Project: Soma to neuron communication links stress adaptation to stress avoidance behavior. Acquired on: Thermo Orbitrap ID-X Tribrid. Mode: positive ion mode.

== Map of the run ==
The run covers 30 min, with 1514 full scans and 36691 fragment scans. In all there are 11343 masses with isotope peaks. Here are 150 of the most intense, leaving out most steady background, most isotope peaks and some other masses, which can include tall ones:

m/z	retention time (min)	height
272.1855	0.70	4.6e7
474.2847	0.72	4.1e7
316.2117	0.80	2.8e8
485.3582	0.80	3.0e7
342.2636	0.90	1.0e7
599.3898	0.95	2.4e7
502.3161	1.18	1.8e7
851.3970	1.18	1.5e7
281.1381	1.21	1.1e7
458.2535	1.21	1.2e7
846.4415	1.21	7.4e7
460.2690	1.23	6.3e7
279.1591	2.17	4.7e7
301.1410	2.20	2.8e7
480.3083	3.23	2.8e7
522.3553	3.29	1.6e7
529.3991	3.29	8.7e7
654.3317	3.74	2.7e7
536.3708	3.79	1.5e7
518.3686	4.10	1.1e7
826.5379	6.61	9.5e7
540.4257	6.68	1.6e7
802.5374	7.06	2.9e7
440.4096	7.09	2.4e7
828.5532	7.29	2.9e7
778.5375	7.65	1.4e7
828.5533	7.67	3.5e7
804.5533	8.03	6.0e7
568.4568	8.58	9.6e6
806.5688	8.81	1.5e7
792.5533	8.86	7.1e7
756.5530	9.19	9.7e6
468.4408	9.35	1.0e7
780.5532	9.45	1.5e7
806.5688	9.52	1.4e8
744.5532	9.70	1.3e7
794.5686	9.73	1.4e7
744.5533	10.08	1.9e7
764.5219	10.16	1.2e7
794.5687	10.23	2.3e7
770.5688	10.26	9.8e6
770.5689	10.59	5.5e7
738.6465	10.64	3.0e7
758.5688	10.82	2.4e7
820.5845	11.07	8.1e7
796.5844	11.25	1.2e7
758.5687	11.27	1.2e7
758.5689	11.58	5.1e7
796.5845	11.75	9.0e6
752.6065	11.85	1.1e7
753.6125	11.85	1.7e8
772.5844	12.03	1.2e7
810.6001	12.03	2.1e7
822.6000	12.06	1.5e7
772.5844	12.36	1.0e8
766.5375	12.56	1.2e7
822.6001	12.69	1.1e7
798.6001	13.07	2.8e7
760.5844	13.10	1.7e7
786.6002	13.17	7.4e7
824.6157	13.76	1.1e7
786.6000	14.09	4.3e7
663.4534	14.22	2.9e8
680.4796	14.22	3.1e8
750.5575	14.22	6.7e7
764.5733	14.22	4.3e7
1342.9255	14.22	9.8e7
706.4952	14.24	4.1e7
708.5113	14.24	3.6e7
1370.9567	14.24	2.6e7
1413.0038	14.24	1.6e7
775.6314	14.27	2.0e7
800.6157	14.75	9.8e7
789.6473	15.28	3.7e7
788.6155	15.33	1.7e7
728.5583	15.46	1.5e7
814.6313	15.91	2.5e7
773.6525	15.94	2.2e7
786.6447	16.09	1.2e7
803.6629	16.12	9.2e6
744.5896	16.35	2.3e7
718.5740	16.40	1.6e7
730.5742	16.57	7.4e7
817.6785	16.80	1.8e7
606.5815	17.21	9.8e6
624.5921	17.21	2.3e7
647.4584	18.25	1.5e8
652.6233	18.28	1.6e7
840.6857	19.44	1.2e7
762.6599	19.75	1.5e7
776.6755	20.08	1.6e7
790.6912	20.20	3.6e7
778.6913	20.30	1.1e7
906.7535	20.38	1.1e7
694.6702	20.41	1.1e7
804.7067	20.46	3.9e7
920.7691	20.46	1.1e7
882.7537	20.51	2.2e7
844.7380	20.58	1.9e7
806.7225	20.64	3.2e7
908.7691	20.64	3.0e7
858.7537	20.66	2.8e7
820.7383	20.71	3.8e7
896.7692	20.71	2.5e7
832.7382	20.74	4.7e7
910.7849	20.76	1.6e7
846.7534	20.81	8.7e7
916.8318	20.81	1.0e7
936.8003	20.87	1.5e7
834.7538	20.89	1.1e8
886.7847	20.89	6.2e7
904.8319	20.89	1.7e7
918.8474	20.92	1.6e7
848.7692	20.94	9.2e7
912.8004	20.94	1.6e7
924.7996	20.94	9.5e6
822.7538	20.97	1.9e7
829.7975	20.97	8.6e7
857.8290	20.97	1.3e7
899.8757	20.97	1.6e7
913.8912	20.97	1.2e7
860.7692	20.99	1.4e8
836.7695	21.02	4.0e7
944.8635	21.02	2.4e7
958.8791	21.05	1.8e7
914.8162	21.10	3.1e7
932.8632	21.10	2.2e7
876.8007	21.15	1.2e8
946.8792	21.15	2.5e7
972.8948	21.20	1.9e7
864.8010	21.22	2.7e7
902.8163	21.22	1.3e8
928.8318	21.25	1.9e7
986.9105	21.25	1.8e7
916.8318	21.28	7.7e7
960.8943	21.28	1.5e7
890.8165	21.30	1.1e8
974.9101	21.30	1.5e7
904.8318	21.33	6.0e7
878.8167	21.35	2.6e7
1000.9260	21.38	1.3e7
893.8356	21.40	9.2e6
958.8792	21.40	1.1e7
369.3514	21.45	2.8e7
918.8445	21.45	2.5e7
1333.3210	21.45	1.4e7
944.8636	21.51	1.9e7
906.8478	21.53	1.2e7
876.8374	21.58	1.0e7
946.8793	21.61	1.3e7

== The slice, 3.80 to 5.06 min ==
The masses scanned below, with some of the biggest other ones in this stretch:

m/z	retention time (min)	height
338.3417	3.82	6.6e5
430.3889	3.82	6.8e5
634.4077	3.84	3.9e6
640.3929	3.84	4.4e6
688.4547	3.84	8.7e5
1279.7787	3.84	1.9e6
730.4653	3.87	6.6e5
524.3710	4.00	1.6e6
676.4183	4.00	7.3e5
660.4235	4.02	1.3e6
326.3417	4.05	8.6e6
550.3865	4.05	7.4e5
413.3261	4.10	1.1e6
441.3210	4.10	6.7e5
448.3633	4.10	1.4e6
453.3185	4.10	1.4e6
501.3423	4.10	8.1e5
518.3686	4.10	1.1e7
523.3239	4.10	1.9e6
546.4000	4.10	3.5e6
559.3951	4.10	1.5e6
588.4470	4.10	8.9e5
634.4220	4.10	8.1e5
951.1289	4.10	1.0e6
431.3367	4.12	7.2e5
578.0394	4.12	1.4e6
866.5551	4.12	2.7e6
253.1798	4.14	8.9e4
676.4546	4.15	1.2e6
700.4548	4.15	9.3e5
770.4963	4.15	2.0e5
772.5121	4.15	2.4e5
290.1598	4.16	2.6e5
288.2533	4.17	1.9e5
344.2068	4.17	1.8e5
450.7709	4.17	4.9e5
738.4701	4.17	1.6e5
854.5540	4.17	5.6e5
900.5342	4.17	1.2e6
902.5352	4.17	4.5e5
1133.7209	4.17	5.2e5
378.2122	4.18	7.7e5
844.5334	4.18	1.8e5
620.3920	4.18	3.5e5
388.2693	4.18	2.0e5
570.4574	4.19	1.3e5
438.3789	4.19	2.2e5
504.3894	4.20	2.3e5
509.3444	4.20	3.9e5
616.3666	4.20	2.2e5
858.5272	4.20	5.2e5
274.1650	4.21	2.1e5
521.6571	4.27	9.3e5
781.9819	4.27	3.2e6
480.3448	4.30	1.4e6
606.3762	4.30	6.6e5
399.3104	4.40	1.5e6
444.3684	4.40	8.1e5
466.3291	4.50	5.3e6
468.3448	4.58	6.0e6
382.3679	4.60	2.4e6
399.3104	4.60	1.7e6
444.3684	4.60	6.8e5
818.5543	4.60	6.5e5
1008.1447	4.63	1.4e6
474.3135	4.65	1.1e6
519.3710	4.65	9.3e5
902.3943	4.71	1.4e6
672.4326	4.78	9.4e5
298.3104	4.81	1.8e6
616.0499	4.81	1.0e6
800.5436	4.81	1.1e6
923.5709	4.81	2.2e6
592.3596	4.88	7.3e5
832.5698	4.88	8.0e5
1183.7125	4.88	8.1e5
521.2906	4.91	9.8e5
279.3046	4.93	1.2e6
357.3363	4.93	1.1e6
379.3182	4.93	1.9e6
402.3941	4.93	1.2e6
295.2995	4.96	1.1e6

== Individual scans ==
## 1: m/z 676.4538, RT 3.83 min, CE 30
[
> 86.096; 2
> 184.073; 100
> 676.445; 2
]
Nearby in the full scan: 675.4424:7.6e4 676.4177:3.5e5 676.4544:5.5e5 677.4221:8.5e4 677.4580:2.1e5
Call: Tentative composition C35H67NO9P+.
Annotated peaks:
  184.073 C5H15NO4P+

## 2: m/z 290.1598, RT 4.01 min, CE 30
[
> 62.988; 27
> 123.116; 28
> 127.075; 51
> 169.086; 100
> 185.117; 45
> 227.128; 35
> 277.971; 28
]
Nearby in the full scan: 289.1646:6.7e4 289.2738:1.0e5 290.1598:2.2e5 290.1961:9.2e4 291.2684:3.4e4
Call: C13H24NO6+; most likely C13H20O6 as [M+NH4]+. No structure assigned.
Annotated peaks:
  227.128 C12H19O4+ (loss of CH5NO2)
  185.117 C10H17O3+ (loss of C3H7NO3)
  169.086 C9H13O3+ (loss of C4H11NO3)
  127.075 C7H11O2+ (loss of C6H13NO4)

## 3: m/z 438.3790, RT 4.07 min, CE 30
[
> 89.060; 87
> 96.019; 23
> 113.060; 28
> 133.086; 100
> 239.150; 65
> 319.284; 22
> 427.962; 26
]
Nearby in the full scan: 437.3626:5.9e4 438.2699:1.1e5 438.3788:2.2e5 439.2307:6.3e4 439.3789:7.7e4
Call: C23H52NO6+; most likely C23H48O6 as [M+NH4]+. No structure assigned. Likely class: Organooxygen compounds. The spectrum may be mixed.
Possible structures for C23H48O6 [M+NH4]+ (probability):
  15% 2-[2-[2-[2-(2-tridecoxyethoxy)ethoxy]ethoxy]ethoxy]ethanol, CCCCCCCCCCCCCOCCOCCOCCOCCOCCO
  5% CCCCCCCCCCCC(C)OCCOCCOCCOCCOCCO (in silico)
  80% other
Annotated peaks:
  319.284 C18H39O4+ (loss of C5H13NO2)
  113.060 C6H9O2+

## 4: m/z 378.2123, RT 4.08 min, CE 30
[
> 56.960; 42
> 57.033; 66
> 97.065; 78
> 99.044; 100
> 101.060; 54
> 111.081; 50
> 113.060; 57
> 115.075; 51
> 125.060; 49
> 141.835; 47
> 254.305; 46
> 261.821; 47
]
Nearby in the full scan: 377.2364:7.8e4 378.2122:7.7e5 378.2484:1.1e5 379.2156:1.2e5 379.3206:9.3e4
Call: C17H32NO8+; most likely C17H28O8 as [M+NH4]+. No structure assigned.
Possible structures for C17H28O8 [M+NH4]+ (probability):
  28% C(OCC(COCC1CO1)(COCC1CO1)COCC1CO1)C1CO1
  5% CCC(=O)OCC(COC(=O)CC)(COC(=O)CC)COC(=O)CC
  67% other
Annotated peaks:
  125.060 C7H9O2+
  115.075 C6H11O2+
  113.060 C6H9O2+
  111.081 C7H11O+
  101.060 C5H9O2+
  99.044 C5H7O2+
  97.065 C6H9O+
  57.033 C3H5O+

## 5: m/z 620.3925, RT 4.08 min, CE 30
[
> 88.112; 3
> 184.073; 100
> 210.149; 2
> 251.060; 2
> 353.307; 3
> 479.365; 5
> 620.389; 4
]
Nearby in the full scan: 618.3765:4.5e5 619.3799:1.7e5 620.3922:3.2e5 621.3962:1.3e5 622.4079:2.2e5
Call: Tentative composition C31H59NO9P+.
Annotated peaks:
  620.389 precursor
  184.073 C5H15NO4P+

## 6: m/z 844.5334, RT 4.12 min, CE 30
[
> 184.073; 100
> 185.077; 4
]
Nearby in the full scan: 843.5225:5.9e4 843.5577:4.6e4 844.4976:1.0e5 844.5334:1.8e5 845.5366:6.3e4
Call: Tentative composition C44H79NO12P+. Another ion of the same compound would help confirm this.
Annotated peaks:
  184.073 C5H15NO4P+

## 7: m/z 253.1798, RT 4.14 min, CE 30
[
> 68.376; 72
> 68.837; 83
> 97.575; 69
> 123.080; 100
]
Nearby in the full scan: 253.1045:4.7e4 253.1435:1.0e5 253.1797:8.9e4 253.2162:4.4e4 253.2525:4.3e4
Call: Ion formula C15H25O3+; adduct and structure open. A better scan would help confirm this. Much of the strong signal is not assigned to this ion. The spectrum may be mixed.

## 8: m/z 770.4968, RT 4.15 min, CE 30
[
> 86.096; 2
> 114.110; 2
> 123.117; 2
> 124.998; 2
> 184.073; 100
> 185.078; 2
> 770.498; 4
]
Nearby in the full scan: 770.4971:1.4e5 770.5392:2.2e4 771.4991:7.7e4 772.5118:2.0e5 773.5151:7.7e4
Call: C41H73NO10P+; most likely C41H72NO10P as [M+H]+. No structure assigned.
Annotated peaks:
  770.498 precursor
  184.073 C5H15NO4P+

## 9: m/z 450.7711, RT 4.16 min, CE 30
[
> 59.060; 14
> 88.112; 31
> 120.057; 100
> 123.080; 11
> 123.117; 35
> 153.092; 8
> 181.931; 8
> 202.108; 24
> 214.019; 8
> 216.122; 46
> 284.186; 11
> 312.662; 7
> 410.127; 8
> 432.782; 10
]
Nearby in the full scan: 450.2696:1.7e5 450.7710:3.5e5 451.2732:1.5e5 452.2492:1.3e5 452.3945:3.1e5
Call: Low-mass fragments fit 123.117 C9H15+, 123.080 C8H11O+, 88.112 C5H14N+, 59.060 C2H7N2+. No confident formula. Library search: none. The spectrum may be mixed.

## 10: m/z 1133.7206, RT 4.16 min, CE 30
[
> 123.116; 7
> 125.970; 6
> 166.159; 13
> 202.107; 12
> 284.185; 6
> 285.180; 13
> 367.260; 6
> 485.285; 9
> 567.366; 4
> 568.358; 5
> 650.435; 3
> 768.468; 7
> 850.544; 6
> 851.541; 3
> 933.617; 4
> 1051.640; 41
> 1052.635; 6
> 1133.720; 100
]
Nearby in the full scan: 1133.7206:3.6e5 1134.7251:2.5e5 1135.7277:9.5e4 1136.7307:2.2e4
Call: Low-mass fragments fit 166.159 C11H20N+, 123.116 C9H15+. No confident formula. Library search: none.

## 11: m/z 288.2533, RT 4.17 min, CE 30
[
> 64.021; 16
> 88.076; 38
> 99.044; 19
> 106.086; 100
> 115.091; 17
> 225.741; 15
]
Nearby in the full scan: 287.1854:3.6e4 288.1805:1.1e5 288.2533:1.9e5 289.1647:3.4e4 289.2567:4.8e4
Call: Tentatively Lauryl diethanolamide, CCCCCCCCCCCC(=O)N(CCO)CCO or a related isomer (C16H33NO3, [M+H]+).
Annotated peaks:
  106.086 C4H12NO2+ (loss of C12H22O)
  99.044 C5H7O2+
  88.076 C4H10NO+

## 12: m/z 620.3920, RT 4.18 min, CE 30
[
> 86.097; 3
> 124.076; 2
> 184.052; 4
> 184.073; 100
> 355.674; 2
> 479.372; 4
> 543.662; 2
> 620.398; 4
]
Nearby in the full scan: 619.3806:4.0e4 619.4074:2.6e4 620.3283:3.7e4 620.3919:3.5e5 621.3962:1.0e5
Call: Ion formula C31H59NO9P+; adduct and structure open. Likely class: Glycerophospholipids.
Annotated peaks:
  620.398 precursor
  184.073 C5H15NO4P+

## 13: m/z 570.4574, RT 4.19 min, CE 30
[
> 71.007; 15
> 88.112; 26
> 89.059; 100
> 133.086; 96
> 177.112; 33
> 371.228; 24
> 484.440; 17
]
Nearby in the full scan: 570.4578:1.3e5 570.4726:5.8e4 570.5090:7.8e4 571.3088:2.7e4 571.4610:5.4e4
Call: Ion formula C29H64NO9+; adduct and structure open.
Annotated peaks:
  177.112 C8H17O4+
  133.086 C6H13O3+
  89.059 C4H9O2+

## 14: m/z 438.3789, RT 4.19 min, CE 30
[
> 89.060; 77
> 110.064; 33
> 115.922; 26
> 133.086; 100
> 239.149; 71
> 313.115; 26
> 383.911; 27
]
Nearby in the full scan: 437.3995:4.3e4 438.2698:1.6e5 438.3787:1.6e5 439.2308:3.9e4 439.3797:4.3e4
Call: C23H52NO6+; most likely C23H48O6 as [M+NH4]+. No structure assigned. The spectrum may be mixed.
Possible structures for C23H48O6 [M+NH4]+ (probability):
  15% 2-[2-[2-[2-(2-tridecoxyethoxy)ethoxy]ethoxy]ethoxy]ethanol, CCCCCCCCCCCCCOCCOCCOCCOCCOCCO
  5% CCCCCCCCCCCC(C)OCCOCCOCCOCCOCCO (in silico)
  80% other
Annotated peaks:
  239.149 C10H23O6+ (loss of C13H29N)

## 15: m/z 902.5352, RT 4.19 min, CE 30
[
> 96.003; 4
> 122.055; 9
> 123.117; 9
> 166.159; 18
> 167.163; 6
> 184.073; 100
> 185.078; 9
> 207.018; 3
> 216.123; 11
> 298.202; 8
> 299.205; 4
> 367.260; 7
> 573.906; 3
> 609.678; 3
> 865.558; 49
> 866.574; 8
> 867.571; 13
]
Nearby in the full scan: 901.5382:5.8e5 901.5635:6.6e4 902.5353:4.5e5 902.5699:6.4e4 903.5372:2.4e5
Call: Low-mass fragments fit 166.159 C11H20N+, 123.117 C9H15+. No confident formula. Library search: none.

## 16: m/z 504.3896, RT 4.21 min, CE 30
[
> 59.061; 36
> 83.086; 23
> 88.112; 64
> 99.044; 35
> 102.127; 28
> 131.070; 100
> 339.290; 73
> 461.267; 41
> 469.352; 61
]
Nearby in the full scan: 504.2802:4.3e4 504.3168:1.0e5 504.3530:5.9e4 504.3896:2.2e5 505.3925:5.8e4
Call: Ion formula C27H54NO7+; adduct and structure open.
Annotated peaks:
  469.352 C27H49O6+ (loss of H2O + NH3)
  131.070 C6H11O3+
  99.044 C5H7O2+
  83.086 C6H11+

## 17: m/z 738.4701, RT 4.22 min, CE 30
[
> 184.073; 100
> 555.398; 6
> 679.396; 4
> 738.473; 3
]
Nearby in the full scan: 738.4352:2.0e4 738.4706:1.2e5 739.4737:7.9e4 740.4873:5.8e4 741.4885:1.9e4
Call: Tentatively the lipid LPS 34:6 (C40H68NO9P, [M+H]+).
Annotated peaks:
  738.473 precursor
  184.073 C5H15NO4P+

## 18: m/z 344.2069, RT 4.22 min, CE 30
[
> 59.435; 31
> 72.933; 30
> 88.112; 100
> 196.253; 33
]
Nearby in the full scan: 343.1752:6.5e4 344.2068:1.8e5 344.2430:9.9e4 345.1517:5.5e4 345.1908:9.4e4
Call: Tentative composition C17H30NO6+. Another ion of the same compound would help confirm this.
Annotated peaks:
  88.112 C5H14N+

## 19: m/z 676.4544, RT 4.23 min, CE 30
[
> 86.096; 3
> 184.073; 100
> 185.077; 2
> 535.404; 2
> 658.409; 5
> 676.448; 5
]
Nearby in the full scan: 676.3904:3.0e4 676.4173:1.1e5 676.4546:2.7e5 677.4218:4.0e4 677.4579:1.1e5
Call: C35H67NO9P+; most likely C35H66NO9P as [M+H]+. No structure assigned. Likely class: Glycerophospholipids.
Annotated peaks:
  676.448 precursor
  184.073 C5H15NO4P+

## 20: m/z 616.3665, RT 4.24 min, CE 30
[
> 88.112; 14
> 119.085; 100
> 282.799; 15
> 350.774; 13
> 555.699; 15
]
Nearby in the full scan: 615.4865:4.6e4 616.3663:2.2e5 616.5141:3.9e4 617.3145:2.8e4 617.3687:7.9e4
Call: Low-mass fragments fit 119.085 C9H11+, 88.112 C5H14N+. No confident formula. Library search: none.

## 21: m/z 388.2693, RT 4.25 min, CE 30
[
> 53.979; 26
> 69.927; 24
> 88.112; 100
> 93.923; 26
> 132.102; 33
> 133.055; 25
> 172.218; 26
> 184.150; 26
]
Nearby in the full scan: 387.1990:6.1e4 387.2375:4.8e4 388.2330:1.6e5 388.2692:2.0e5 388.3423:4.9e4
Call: Tentative composition C20H38NO6+. The spectrum may be mixed.

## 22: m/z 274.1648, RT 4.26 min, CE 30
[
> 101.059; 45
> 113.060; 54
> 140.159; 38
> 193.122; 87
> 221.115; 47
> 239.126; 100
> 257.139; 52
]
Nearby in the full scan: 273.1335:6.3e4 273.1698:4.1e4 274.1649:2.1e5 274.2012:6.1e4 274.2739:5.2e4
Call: C13H24NO5+; most likely C13H20O5 as [M+NH4]+. No structure assigned.
Annotated peaks:
  239.126 C13H19O4+ (loss of H2O + NH3)
  193.122 C12H17O2+
  113.060 C6H9O2+ (loss of C7H15NO3)
  101.059 C5H9O2+ (loss of C8H15NO3)

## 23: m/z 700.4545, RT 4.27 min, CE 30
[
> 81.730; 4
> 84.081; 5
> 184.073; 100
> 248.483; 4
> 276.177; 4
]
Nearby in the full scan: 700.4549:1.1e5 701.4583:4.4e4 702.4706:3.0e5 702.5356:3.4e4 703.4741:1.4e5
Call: Probably PS 31:2, C37H68NO10P, as [M+H-H2O]+. A better scan would help confirm this.
Annotated peaks:
  184.073 C5H15NO4P+
  84.081 C5H10N+

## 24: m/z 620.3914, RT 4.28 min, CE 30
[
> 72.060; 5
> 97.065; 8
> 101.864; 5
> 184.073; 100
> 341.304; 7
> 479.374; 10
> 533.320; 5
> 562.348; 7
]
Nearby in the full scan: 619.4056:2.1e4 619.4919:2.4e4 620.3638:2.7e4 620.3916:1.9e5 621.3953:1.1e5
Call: Ion formula C31H59NO9P+; adduct and structure open.
Annotated peaks:
  341.304 C21H41O3+
  184.073 C5H15NO4P+
  97.065 C6H9O+

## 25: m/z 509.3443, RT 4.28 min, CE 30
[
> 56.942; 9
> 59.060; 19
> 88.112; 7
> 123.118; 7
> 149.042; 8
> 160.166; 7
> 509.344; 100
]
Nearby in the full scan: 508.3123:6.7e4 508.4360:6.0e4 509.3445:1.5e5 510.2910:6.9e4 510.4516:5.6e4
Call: Ion formula C27H50NaO7+; adduct and structure open. Another ion of the same compound would help confirm this.

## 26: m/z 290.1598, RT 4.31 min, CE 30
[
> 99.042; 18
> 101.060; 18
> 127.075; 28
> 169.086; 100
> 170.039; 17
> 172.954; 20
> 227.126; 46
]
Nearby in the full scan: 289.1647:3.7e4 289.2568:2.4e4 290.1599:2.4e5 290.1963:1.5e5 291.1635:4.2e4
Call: Ion formula C13H24NO6+; adduct and structure open.
Annotated peaks:
  227.126 C12H19O4+ (loss of CH5NO2)
  169.086 C9H13O3+ (loss of C4H11NO3)
  127.075 C7H11O2+ (loss of C6H13NO4)
  101.060 C5H9O2+ (loss of C8H15NO4)

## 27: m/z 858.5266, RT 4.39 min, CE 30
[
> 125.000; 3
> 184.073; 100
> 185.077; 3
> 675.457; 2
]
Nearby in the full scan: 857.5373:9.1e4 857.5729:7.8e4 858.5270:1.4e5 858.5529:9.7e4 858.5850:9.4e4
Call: Ion formula C46H78NNaO10P+; adduct and structure open. Likely class: Glycerophospholipids. Another ion of the same compound would help confirm this.

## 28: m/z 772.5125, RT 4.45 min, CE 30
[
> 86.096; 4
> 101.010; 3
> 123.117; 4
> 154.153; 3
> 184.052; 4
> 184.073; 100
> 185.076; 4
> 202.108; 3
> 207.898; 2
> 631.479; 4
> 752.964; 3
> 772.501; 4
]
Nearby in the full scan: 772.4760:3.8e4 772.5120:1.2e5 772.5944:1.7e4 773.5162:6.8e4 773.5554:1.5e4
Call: Lipid PS 35:3 (C41H74NO10P, [M+H]+); chains and positions are not fixed.
Annotated peaks:
  184.073 C5H15NO4P+

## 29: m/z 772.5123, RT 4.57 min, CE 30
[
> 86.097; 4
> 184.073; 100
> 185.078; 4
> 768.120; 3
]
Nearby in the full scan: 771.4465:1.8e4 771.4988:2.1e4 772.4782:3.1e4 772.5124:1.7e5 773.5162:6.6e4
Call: Lipid PS 35:3 (C41H74NO10P, [M+H]+); chains and positions are not fixed.
Annotated peaks:
  184.073 C5H15NO4P+

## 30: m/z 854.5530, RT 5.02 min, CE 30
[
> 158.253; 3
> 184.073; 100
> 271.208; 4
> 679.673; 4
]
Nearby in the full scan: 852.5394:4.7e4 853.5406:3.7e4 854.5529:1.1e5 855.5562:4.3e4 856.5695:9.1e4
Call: C46H81NO11P+; most likely C46H80NO11P as [M+H]+. No structure assigned.
Annotated peaks:
  184.073 C5H15NO4P+

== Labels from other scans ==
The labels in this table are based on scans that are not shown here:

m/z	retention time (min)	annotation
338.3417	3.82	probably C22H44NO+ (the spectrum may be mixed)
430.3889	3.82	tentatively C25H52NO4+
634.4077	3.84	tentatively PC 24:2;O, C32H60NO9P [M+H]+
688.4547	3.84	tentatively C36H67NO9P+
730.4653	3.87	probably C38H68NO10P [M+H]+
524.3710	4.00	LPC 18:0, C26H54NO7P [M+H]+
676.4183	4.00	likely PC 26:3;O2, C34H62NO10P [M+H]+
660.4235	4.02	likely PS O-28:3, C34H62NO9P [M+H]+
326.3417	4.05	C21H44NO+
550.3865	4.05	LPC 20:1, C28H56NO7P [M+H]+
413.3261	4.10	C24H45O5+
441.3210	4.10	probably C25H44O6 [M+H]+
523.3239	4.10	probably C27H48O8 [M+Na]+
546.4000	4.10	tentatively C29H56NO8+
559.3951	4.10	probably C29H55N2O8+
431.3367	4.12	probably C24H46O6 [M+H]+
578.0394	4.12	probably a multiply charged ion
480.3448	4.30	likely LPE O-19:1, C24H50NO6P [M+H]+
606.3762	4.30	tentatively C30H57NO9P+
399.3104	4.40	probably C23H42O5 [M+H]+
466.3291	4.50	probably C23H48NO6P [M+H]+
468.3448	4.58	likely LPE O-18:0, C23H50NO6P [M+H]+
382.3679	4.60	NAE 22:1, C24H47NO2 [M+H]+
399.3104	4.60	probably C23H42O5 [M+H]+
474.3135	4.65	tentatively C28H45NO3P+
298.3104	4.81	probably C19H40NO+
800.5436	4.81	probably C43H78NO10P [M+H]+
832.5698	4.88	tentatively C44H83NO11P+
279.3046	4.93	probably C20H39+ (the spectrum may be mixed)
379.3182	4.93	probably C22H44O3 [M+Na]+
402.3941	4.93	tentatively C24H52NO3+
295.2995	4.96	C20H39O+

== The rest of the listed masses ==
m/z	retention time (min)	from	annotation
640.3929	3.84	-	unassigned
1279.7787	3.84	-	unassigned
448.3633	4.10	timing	probably [M+NH4]+ of the molecule that gives 431.3367 (C24H46O6)
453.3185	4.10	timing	probably [M+Na]+ of the molecule that gives 431.3367 (C24H46O6)
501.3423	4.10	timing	probably [M+H]+ of the molecule that gives 523.3239 (C27H48O8)
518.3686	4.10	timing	probably [M+NH4]+ of the molecule that gives 523.3239 (C27H48O8)
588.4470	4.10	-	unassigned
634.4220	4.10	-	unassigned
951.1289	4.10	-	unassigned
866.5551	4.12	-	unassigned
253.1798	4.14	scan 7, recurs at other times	probably C15H25O3+ (the spectrum may be mixed) (perhaps background, or a peak's tail)
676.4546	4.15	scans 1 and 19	probably C35H66NO9P [M+H]+
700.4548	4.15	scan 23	likely PS 31:2, C37H68NO10P [M+H-H2O]+
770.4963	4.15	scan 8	probably C41H72NO10P [M+H]+
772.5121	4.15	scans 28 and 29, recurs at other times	PS 35:3, C41H74NO10P [M+H]+ (perhaps background, or a peak's tail)
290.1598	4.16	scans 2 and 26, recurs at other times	probably C13H20O6 [M+NH4]+ (perhaps background, or a peak's tail)
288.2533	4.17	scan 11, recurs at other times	tentatively Lauryl diethanolamide or an isomer, C16H33NO3 [M+H]+, usually a lab contaminant (perhaps background, or a peak's tail)
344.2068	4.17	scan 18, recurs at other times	tentatively C17H30NO6+ (perhaps background, or a peak's tail)
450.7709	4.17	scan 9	unassigned
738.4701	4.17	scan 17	tentatively LPS 34:6, C40H68NO9P [M+H]+
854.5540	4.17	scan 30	probably C46H80NO11P [M+H]+
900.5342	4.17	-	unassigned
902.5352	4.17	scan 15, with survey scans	probably an isotope peak of 900.5342
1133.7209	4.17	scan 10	unassigned
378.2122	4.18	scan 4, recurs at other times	probably C17H28O8 [M+NH4]+ (perhaps background, or a peak's tail)
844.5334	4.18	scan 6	tentatively C44H79NO12P+
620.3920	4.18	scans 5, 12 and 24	tentatively C31H59NO9P+
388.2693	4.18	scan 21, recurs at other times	tentatively C20H38NO6+ (the spectrum may be mixed) (perhaps background, or a peak's tail)
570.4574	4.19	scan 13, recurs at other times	C29H64NO9+ (perhaps background, or a peak's tail)
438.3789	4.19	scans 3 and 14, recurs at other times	probably C23H48O6 [M+NH4]+ (the spectrum may be mixed) (perhaps background, or a peak's tail)
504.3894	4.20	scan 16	C27H54NO7+
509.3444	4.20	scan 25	probably C27H50NaO7+
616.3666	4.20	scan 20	unassigned
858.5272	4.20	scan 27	probably C46H78NNaO10P+
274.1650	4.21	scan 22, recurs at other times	probably C13H20O5 [M+NH4]+ (perhaps background, or a peak's tail)
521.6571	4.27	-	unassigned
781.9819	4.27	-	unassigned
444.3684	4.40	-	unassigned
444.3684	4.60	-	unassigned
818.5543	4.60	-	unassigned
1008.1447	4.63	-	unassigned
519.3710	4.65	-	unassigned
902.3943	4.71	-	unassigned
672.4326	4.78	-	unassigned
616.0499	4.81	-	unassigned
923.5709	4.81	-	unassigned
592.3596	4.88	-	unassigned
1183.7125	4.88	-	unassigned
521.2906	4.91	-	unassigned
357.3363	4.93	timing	probably [M+H]+ of the molecule that gives 379.3182 (C22H44O3)

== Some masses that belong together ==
- At 4.10 min, 3 masses probably come from one molecule, C27H48O8: 523.3239 [M+Na]+, 501.3423 [M+H]+ and 518.3686 [M+NH4]+.
- At 4.12 min, 3 masses probably come from one molecule, C24H46O6: 431.3367 [M+H]+, 453.3185 [M+Na]+ and 448.3633 [M+NH4]+.
- At 4.93 min, 2 masses probably come from one molecule, C22H44O3: 379.3182 [M+Na]+ and 357.3363 [M+H]+.